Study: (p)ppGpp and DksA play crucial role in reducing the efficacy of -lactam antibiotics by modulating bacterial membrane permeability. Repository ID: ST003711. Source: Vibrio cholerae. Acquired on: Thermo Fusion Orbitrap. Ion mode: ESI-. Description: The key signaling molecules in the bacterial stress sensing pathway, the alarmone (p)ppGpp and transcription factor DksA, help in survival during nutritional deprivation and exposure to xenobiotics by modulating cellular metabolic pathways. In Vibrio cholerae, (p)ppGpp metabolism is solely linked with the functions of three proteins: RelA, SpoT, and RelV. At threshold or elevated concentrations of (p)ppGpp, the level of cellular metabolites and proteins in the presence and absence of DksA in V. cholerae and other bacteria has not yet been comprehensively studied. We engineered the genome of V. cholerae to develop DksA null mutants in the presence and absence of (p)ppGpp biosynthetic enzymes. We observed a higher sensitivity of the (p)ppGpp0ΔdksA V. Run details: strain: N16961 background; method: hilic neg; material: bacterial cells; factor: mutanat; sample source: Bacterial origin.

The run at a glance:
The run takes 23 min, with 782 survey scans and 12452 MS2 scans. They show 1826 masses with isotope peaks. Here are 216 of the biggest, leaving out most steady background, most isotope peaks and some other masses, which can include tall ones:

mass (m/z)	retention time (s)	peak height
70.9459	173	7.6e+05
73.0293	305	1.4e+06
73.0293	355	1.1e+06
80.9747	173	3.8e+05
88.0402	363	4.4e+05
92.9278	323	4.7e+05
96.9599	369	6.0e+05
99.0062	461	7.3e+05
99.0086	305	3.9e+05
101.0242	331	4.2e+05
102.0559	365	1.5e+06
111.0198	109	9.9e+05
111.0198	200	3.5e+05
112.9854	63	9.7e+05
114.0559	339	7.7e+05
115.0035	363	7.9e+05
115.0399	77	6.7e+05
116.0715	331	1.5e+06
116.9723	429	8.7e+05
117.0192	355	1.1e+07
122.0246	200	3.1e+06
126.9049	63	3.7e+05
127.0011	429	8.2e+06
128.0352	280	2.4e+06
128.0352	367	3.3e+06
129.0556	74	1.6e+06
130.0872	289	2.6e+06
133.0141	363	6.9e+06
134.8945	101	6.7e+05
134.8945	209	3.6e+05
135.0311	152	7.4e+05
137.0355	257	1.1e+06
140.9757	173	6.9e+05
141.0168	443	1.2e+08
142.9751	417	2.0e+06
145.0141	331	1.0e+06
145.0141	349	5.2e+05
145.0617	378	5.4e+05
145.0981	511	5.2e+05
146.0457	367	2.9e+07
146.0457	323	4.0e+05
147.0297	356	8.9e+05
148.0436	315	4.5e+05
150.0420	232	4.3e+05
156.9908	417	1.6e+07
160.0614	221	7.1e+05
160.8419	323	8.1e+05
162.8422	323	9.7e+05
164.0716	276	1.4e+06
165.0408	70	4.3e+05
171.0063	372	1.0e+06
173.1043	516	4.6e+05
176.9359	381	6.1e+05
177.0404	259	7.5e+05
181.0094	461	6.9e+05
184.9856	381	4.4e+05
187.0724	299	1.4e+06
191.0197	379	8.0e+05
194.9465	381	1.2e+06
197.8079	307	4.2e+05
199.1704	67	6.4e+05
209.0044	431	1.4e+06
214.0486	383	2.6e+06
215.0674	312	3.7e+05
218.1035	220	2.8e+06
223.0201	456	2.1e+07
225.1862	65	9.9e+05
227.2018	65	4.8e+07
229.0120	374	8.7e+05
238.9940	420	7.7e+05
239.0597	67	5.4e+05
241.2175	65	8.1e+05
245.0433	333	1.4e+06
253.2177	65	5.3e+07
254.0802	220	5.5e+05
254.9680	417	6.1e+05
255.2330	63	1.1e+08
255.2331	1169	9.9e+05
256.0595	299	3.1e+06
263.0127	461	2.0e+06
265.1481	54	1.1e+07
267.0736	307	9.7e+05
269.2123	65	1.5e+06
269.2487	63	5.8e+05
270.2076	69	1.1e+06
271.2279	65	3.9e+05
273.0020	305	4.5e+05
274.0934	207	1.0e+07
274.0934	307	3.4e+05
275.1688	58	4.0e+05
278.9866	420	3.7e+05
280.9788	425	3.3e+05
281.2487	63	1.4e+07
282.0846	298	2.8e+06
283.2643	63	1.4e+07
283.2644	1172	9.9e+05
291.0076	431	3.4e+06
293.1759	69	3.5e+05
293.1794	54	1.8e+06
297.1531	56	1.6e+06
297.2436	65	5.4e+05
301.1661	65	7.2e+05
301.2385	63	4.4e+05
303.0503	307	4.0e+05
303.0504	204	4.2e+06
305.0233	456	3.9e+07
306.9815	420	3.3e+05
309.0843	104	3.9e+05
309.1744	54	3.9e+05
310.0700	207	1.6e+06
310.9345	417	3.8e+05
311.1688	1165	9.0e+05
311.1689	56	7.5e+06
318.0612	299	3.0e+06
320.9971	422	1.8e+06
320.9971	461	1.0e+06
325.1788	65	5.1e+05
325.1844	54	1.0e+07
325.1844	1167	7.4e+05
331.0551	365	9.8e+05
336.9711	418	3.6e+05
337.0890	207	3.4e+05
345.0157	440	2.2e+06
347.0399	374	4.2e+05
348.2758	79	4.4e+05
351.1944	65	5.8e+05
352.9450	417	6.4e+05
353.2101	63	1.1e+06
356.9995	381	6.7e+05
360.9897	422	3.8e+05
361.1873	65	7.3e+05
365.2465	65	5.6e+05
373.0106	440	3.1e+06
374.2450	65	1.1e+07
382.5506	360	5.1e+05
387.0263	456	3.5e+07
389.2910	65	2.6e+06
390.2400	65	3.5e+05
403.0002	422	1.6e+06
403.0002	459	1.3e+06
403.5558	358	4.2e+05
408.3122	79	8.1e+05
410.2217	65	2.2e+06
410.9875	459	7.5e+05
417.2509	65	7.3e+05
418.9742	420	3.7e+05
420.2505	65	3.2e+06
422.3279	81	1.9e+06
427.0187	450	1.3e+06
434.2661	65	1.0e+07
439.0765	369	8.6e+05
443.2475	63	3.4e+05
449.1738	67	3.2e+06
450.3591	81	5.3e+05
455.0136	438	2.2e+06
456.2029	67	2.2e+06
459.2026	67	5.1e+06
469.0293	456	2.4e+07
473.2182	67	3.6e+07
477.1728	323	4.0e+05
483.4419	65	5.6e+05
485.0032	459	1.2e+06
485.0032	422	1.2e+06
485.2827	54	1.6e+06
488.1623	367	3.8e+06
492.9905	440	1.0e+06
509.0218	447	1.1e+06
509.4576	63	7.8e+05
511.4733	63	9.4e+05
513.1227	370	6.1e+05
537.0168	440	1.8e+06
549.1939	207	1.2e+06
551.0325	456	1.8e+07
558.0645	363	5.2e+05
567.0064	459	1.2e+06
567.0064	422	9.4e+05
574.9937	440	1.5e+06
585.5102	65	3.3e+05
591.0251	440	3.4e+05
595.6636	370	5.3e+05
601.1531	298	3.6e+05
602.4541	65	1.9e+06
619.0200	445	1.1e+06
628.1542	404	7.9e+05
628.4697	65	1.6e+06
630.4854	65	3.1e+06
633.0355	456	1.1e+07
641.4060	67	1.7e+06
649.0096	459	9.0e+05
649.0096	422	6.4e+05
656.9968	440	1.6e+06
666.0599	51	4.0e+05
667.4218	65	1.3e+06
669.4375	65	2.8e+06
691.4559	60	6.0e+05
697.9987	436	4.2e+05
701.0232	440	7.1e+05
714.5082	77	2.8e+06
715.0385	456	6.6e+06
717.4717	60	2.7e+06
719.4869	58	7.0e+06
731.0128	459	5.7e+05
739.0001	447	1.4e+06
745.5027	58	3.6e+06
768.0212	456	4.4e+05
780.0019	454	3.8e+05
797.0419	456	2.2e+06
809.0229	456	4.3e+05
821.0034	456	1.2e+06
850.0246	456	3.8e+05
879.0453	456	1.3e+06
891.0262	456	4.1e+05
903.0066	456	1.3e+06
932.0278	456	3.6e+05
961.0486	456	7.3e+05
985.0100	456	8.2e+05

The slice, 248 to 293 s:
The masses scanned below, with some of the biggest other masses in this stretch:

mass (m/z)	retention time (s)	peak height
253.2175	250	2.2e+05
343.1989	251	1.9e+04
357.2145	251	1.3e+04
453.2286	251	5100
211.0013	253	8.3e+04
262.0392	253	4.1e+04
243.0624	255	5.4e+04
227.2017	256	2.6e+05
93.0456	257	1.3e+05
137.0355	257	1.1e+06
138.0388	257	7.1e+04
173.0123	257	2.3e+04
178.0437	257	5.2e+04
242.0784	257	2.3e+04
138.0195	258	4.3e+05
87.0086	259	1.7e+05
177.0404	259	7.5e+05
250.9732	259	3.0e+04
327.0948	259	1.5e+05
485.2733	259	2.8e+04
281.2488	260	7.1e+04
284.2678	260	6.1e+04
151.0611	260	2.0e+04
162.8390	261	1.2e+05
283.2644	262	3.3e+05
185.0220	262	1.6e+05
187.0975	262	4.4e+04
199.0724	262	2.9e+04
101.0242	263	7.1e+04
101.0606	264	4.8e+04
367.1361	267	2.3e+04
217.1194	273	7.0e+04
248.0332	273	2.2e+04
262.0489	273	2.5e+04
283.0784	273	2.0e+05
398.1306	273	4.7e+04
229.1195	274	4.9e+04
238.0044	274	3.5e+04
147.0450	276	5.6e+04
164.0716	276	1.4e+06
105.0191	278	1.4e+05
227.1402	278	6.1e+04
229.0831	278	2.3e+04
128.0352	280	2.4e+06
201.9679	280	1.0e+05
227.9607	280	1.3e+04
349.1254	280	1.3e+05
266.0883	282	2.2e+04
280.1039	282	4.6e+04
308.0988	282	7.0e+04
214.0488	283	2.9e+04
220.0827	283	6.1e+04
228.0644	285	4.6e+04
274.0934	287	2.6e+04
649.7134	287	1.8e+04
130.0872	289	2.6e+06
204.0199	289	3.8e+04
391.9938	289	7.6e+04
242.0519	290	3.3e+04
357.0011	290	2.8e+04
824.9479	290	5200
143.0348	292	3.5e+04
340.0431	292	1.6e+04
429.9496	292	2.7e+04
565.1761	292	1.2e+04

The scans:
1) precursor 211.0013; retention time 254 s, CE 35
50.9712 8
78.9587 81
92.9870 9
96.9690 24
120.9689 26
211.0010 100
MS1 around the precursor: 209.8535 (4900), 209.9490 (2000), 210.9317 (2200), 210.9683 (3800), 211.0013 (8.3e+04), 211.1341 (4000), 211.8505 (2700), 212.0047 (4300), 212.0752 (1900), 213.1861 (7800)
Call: Composition C5H8O7P-; not identified further.

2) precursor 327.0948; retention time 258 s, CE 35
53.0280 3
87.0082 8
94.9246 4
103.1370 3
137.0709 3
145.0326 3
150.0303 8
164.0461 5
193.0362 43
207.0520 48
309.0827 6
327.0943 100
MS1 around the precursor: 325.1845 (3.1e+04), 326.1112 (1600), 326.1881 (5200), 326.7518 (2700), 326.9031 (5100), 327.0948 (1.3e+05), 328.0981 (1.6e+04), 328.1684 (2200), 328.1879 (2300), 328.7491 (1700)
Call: Likely Cc1nc2c(=O)[nH]c(=O)[nH]c2n(CC(O)C(O)C(O)CO)c1=O (C12H16N4O7, [M-H]-). Class: Pteridines and derivatives.
Candidates for C12H16N4O7 [M-H]-, with the chance of each: Cc1nc2c(=O)[nH]c(=O)[nH]c2n(CC(O)C(O)C(O)CO)c1=O (0.71); O=c1nc2n(CC(O)C(O)C(O)CO)cc(CO)nc-2c(=O)[nH]1 (0.04); something else (0.25)

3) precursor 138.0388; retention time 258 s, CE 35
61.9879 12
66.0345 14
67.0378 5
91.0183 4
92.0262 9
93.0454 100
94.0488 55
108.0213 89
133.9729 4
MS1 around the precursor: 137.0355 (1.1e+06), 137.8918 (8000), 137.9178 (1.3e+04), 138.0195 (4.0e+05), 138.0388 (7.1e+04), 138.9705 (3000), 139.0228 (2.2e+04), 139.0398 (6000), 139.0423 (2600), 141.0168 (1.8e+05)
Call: Composition C6H5N2O2-; not identified further. What was isolated is the M+1 isotope of that ion. The spectrum may be mixed.

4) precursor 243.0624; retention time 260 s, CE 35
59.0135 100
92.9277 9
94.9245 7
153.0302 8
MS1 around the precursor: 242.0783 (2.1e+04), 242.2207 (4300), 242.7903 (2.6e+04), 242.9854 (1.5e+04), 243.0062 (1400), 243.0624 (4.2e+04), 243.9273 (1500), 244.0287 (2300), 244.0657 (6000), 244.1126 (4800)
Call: Tentatively Pseudouridine, O=c1[nH]cc(C2OC(CO)C(O)C2O)c(=O)[nH]1 (C9H12N2O6, [M-H]-). The spectrum may be mixed.
Candidates for C9H12N2O6 [M-H]-, with the chance of each: Pseudouridine, O=c1[nH]cc(C2OC(CO)C(O)C2O)c(=O)[nH]1 (0.60); O=c1cc(C2OC(CO)C(O)C2O)[nH]c(=O)[nH]1 (0.04); something else (0.36)

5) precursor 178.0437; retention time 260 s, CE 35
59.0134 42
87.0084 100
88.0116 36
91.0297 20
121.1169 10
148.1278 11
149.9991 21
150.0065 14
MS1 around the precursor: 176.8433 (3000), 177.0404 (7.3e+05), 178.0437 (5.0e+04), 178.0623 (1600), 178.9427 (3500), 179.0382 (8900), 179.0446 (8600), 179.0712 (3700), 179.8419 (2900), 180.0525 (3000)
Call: C6H9O6-; most likely C6H10O6 as [M-H]-. No structure assigned. What was isolated is the M+1 isotope of that ion.

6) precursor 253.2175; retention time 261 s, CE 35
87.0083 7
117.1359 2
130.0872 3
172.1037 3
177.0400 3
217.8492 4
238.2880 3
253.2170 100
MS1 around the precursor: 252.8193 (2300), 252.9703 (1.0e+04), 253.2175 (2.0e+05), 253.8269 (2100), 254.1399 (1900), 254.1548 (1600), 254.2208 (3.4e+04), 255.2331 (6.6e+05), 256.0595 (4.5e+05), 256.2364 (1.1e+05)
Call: Best ion formula, uncertain: C16H29O2-.

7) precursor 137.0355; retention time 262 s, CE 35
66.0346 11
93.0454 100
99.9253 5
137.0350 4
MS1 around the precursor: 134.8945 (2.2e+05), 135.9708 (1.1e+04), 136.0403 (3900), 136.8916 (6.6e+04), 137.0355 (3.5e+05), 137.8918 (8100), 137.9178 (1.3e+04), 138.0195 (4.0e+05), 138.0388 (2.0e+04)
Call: C6H5N2O2-; most likely C6H6N2O2 as [M-H]-. No structure assigned.
Candidates for C6H6N2O2 [M-H]-, with the chance of each: Urocanic acid, O=C(O)C=Cc1cnc[nH]1 (0.26); 2-aminonicotinic acid, Nc1ncccc1C(=O)O (0.08); 6-aminonicotinic acid, Nc1ccc(C(=O)O)cn1 (0.03); something else (0.63)

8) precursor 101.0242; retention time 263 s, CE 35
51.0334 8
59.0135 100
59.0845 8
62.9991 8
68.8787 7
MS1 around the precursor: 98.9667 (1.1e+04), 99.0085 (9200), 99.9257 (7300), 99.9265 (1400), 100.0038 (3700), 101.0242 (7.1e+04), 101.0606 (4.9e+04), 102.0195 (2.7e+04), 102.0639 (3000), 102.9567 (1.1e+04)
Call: Best ion formula, uncertain: C4H5O3-.

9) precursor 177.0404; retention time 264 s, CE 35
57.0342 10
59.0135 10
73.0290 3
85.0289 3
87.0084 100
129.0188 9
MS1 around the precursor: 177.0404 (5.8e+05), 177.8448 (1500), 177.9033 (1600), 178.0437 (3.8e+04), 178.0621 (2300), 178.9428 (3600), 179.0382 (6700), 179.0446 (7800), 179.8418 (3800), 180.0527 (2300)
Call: [M-H]- of 2-keto-3-deoxy-d-gluconic acid (C6H10O6); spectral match. C(O)(CO)C(O)CC(=O)C(=O)O. Class: Keto acids and derivatives.

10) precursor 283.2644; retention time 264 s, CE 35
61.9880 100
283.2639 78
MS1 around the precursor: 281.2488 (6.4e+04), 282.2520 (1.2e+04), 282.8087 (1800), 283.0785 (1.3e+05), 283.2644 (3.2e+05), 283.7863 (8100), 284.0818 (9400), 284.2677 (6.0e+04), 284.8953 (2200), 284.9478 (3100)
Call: Best ion formula, uncertain: C18H35O2-. Much of the strong signal is not assigned to this ion.

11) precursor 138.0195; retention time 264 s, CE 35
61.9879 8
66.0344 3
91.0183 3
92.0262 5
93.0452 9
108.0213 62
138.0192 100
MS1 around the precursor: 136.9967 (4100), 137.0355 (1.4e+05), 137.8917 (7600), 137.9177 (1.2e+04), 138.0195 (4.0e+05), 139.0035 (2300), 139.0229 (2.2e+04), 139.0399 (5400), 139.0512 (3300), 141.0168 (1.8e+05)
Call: Composition C6H4NO3-; not identified further.

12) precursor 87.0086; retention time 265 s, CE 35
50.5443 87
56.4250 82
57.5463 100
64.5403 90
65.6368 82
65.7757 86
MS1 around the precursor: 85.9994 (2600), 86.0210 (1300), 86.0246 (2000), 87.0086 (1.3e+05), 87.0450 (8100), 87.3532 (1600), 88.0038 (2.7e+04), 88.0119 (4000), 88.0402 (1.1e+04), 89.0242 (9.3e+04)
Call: Elutes with scan 9, which has this ion among its fragments, so it may be a piece broken off in the ion source. Without that clue: Composition C3H3O3-; not identified further. May be an in-source fragment. Much of the strong signal is not assigned to this ion.

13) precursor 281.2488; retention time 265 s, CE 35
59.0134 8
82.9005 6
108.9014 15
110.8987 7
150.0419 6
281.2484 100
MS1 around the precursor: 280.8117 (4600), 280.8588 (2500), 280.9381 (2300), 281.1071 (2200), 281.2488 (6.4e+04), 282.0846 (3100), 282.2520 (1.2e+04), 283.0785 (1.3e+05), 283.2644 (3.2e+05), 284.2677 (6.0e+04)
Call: Best ion formula, uncertain: C18H33O2-. A better scan would help confirm this.

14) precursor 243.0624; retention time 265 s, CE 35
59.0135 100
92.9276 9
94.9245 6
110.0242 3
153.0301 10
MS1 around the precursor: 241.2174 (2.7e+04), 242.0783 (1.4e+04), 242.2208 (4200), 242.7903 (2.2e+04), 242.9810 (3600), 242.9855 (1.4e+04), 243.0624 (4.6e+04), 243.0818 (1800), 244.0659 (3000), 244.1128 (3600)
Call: Tentatively Pseudouridine, O=c1[nH]cc(C2OC(CO)C(O)C2O)c(=O)[nH]1 (C9H12N2O6, [M-H]-).
Candidates for C9H12N2O6 [M-H]-, with the chance of each: Pseudouridine, O=c1[nH]cc(C2OC(CO)C(O)C2O)c(=O)[nH]1 (0.60); O=c1cc(C2OC(CO)C(O)C2O)[nH]c(=O)[nH]1 (0.04); something else (0.36)

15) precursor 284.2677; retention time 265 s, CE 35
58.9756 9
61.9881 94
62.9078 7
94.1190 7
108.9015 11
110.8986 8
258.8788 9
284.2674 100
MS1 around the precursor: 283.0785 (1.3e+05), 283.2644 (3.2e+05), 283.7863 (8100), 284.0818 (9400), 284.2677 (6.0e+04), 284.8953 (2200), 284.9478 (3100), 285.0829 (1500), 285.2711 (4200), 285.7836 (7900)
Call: Best ion formula, uncertain: C18H35O2-. What was isolated is the M+1 isotope of that ion.

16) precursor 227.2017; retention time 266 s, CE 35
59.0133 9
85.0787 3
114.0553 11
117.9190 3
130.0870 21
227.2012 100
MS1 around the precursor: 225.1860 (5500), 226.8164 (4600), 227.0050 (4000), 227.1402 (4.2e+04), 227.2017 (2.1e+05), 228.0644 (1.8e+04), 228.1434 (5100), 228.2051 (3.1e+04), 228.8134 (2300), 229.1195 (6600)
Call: C14H27O2-; most likely C14H28O2 as [M-H]-. No structure assigned.

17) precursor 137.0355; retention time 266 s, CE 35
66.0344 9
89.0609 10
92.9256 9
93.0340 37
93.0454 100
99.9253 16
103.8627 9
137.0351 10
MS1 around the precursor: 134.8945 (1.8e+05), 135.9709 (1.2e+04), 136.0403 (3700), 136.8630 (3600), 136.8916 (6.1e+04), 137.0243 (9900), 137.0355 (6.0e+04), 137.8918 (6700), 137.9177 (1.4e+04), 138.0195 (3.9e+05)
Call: Composition C6H5N2O2-; not identified further.

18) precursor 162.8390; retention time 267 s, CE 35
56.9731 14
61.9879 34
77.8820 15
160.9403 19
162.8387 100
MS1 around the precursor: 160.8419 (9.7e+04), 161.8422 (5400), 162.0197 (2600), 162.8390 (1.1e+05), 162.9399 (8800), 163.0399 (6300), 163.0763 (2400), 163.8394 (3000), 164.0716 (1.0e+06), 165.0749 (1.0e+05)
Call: Likely inorganic or metal-containing ion.

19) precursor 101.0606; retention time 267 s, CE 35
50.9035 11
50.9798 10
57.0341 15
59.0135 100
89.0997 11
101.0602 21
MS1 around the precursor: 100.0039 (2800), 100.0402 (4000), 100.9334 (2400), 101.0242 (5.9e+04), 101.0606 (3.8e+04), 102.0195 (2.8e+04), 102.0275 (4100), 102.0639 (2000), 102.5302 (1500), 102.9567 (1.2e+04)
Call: Composition C5H9O2-; not identified further.

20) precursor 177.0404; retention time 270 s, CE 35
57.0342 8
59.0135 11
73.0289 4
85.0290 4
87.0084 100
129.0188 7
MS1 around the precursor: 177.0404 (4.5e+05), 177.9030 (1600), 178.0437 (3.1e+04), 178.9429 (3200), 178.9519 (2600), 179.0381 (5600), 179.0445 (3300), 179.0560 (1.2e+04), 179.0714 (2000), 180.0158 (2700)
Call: [M-H]- of 2-keto-3-deoxy-d-gluconic acid (C6H10O6); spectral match. C(O)C(O)C(O)CC(=O)C(=O)O. Belongs to Organic acids and derivatives > Keto acids and derivatives.

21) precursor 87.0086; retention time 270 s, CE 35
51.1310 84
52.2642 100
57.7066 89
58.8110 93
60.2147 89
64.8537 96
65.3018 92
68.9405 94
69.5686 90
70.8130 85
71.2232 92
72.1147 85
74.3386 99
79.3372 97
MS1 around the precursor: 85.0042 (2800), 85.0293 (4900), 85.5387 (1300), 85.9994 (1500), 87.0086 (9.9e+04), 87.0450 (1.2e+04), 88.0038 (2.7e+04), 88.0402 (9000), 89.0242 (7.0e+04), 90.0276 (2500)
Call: Elutes with scan 9, which has this ion among its fragments, so it may be a piece formed before the scan. Without that clue: Composition C3H3O3-; not identified further. May be an in-source fragment. Much of the strong signal is not assigned to this ion.

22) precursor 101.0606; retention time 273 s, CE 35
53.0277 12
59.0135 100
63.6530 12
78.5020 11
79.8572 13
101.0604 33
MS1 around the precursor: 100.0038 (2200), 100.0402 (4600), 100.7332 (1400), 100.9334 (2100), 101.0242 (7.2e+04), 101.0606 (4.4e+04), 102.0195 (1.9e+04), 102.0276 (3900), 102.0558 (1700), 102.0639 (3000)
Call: Composition C5H9O2-; not identified further. A better scan would help confirm this. The spectrum may be mixed.

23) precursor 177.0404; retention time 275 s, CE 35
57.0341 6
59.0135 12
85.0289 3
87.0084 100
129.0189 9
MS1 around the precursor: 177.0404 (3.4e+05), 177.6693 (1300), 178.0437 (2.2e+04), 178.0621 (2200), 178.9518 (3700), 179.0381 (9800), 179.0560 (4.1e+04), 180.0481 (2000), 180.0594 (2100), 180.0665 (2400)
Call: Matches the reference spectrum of 2-keto-3-deoxy-d-gluconic acid. Formula C6H10O6, ion [M-H]-, structure O=C(O)C(=O)CC(O)C(O)CO. Compound class: Organic acids and derivatives > Keto acids and derivatives.

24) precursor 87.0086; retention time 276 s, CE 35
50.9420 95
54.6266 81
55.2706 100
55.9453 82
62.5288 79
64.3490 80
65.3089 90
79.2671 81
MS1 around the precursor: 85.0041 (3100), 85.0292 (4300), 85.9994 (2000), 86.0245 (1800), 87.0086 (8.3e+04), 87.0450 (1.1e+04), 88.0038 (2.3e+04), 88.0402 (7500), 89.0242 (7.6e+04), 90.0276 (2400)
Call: Appears at about the same time as scan 9, whose fragments include this mass, so it may be a piece formed before the scan. Without that clue: Best ion formula, uncertain: C3H3O3-. Another ion of the same compound would help confirm this. Much of the strong signal is not assigned to this ion.

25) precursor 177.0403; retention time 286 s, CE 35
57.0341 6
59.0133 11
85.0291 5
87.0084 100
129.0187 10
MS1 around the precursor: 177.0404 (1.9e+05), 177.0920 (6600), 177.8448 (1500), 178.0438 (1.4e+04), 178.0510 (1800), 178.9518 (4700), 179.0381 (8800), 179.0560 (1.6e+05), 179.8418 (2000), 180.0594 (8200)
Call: Neutral formula C6H10O6 ([M-H]-); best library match 2-keto-3-deoxy-d-gluconic acid, SMILES O=C(O)C(=O)CC(O)C(O)CO. (Keto acids and derivatives)

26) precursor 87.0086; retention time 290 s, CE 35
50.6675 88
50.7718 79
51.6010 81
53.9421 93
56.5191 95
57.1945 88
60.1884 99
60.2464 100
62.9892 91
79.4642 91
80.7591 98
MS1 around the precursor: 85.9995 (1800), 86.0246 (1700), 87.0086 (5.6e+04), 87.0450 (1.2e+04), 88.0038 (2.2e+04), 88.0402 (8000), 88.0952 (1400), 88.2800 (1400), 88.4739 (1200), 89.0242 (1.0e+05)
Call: This mass peaks at the same time as that of scan 9, whose fragments include this mass, so it may be a piece formed before the scan. From this scan alone: Best ion formula, uncertain: C3H3O3-. May be an in-source fragment. Much of the strong signal is not assigned to this ion.

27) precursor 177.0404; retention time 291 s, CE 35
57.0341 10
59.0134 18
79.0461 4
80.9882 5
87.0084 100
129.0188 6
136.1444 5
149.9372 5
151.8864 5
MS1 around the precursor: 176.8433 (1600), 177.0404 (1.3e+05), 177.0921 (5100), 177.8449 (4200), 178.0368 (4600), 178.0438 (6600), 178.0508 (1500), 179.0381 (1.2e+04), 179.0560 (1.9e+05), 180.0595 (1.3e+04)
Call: Composition C6H9O6-; not identified further.

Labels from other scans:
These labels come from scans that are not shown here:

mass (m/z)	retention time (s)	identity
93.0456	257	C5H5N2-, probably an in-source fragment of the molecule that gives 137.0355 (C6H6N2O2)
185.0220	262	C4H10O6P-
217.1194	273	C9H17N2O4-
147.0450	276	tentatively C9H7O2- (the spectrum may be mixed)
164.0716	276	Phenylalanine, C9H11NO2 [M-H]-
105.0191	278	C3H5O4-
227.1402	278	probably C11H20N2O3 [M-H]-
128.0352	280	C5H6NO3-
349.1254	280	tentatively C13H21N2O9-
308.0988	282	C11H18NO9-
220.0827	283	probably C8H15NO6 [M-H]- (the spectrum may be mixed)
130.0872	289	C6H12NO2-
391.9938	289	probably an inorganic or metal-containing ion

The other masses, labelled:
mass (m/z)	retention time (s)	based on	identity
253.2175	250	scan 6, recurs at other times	tentatively C16H29O2- (perhaps background, or a peak's tail)
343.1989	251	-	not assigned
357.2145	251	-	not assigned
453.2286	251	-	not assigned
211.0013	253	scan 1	C5H8O7P-
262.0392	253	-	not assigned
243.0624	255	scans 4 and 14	tentatively Pseudouridine, C9H12N2O6 [M-H]- (the spectrum may be mixed)
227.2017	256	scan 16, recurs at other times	probably C14H28O2 [M-H]- (perhaps background, or a peak's tail)
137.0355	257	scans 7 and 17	probably C6H6N2O2 [M-H]-
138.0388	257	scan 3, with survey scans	probably an isotope peak of 137.0355
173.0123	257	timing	probably [M+Cl]- of the molecule that gives 137.0355 (C6H6N2O2)
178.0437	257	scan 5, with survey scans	probably an isotope peak of 177.0404
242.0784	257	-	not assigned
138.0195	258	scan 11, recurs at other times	probably C6H4NO3- (perhaps background, or a peak's tail)
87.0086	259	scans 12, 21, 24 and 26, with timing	C3H3O3-, probably an in-source fragment of the molecule that gives 177.0404 (putatively 2-keto-3-deoxy-d-gluconic acid)
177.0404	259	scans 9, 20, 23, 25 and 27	putatively 2-keto-3-deoxy-d-gluconic acid, C6H10O6 [M-H]-
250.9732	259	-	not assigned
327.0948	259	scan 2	likely Cc1nc2c(=O)[nH]c(=O)[nH]c2n(CC(O)C(O)C(O)CO)c1=O, C12H16N4O7 [M-H]-
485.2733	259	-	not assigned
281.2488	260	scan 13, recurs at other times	tentatively C18H33O2- (perhaps background, or a peak's tail)
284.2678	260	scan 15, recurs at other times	perhaps an isotope peak of C18H35O2- (perhaps background, or a peak's tail)
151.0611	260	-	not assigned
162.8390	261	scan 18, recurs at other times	probably an inorganic or metal-containing ion (perhaps background, or a peak's tail)
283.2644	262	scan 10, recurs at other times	tentatively C18H35O2- (the spectrum may be mixed) (perhaps background, or a peak's tail)
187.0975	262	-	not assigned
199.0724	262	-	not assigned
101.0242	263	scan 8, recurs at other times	tentatively C4H5O3- (perhaps background, or a peak's tail)
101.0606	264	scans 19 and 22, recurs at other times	C5H9O2- (perhaps background, or a peak's tail)
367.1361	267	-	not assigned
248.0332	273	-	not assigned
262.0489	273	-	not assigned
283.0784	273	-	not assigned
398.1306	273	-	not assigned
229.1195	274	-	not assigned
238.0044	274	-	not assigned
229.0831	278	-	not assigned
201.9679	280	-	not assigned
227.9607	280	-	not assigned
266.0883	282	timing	probably [M+HCOO]- of the molecule that gives 220.0827 (C8H15NO6)
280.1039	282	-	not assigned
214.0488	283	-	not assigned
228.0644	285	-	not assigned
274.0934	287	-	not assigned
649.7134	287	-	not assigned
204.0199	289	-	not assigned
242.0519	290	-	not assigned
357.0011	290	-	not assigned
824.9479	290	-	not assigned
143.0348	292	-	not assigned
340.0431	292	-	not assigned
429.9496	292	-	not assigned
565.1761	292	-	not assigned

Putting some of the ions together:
- At 257 s, 3 masses probably come from one molecule, C6H6N2O2: 137.0355 [M-H]-, 173.0123 [M+Cl]- and 93.0456 fragment.
- At 259 s, 2 masses probably come from one molecule, putatively 2-keto-3-deoxy-d-gluconic acid (C6H10O6): 177.0404 [M-H]- and 87.0086 fragment.
- At 283 s, 2 masses probably come from one molecule, C8H15NO6: 220.0827 [M-H]- and 266.0883 [M+HCOO]-.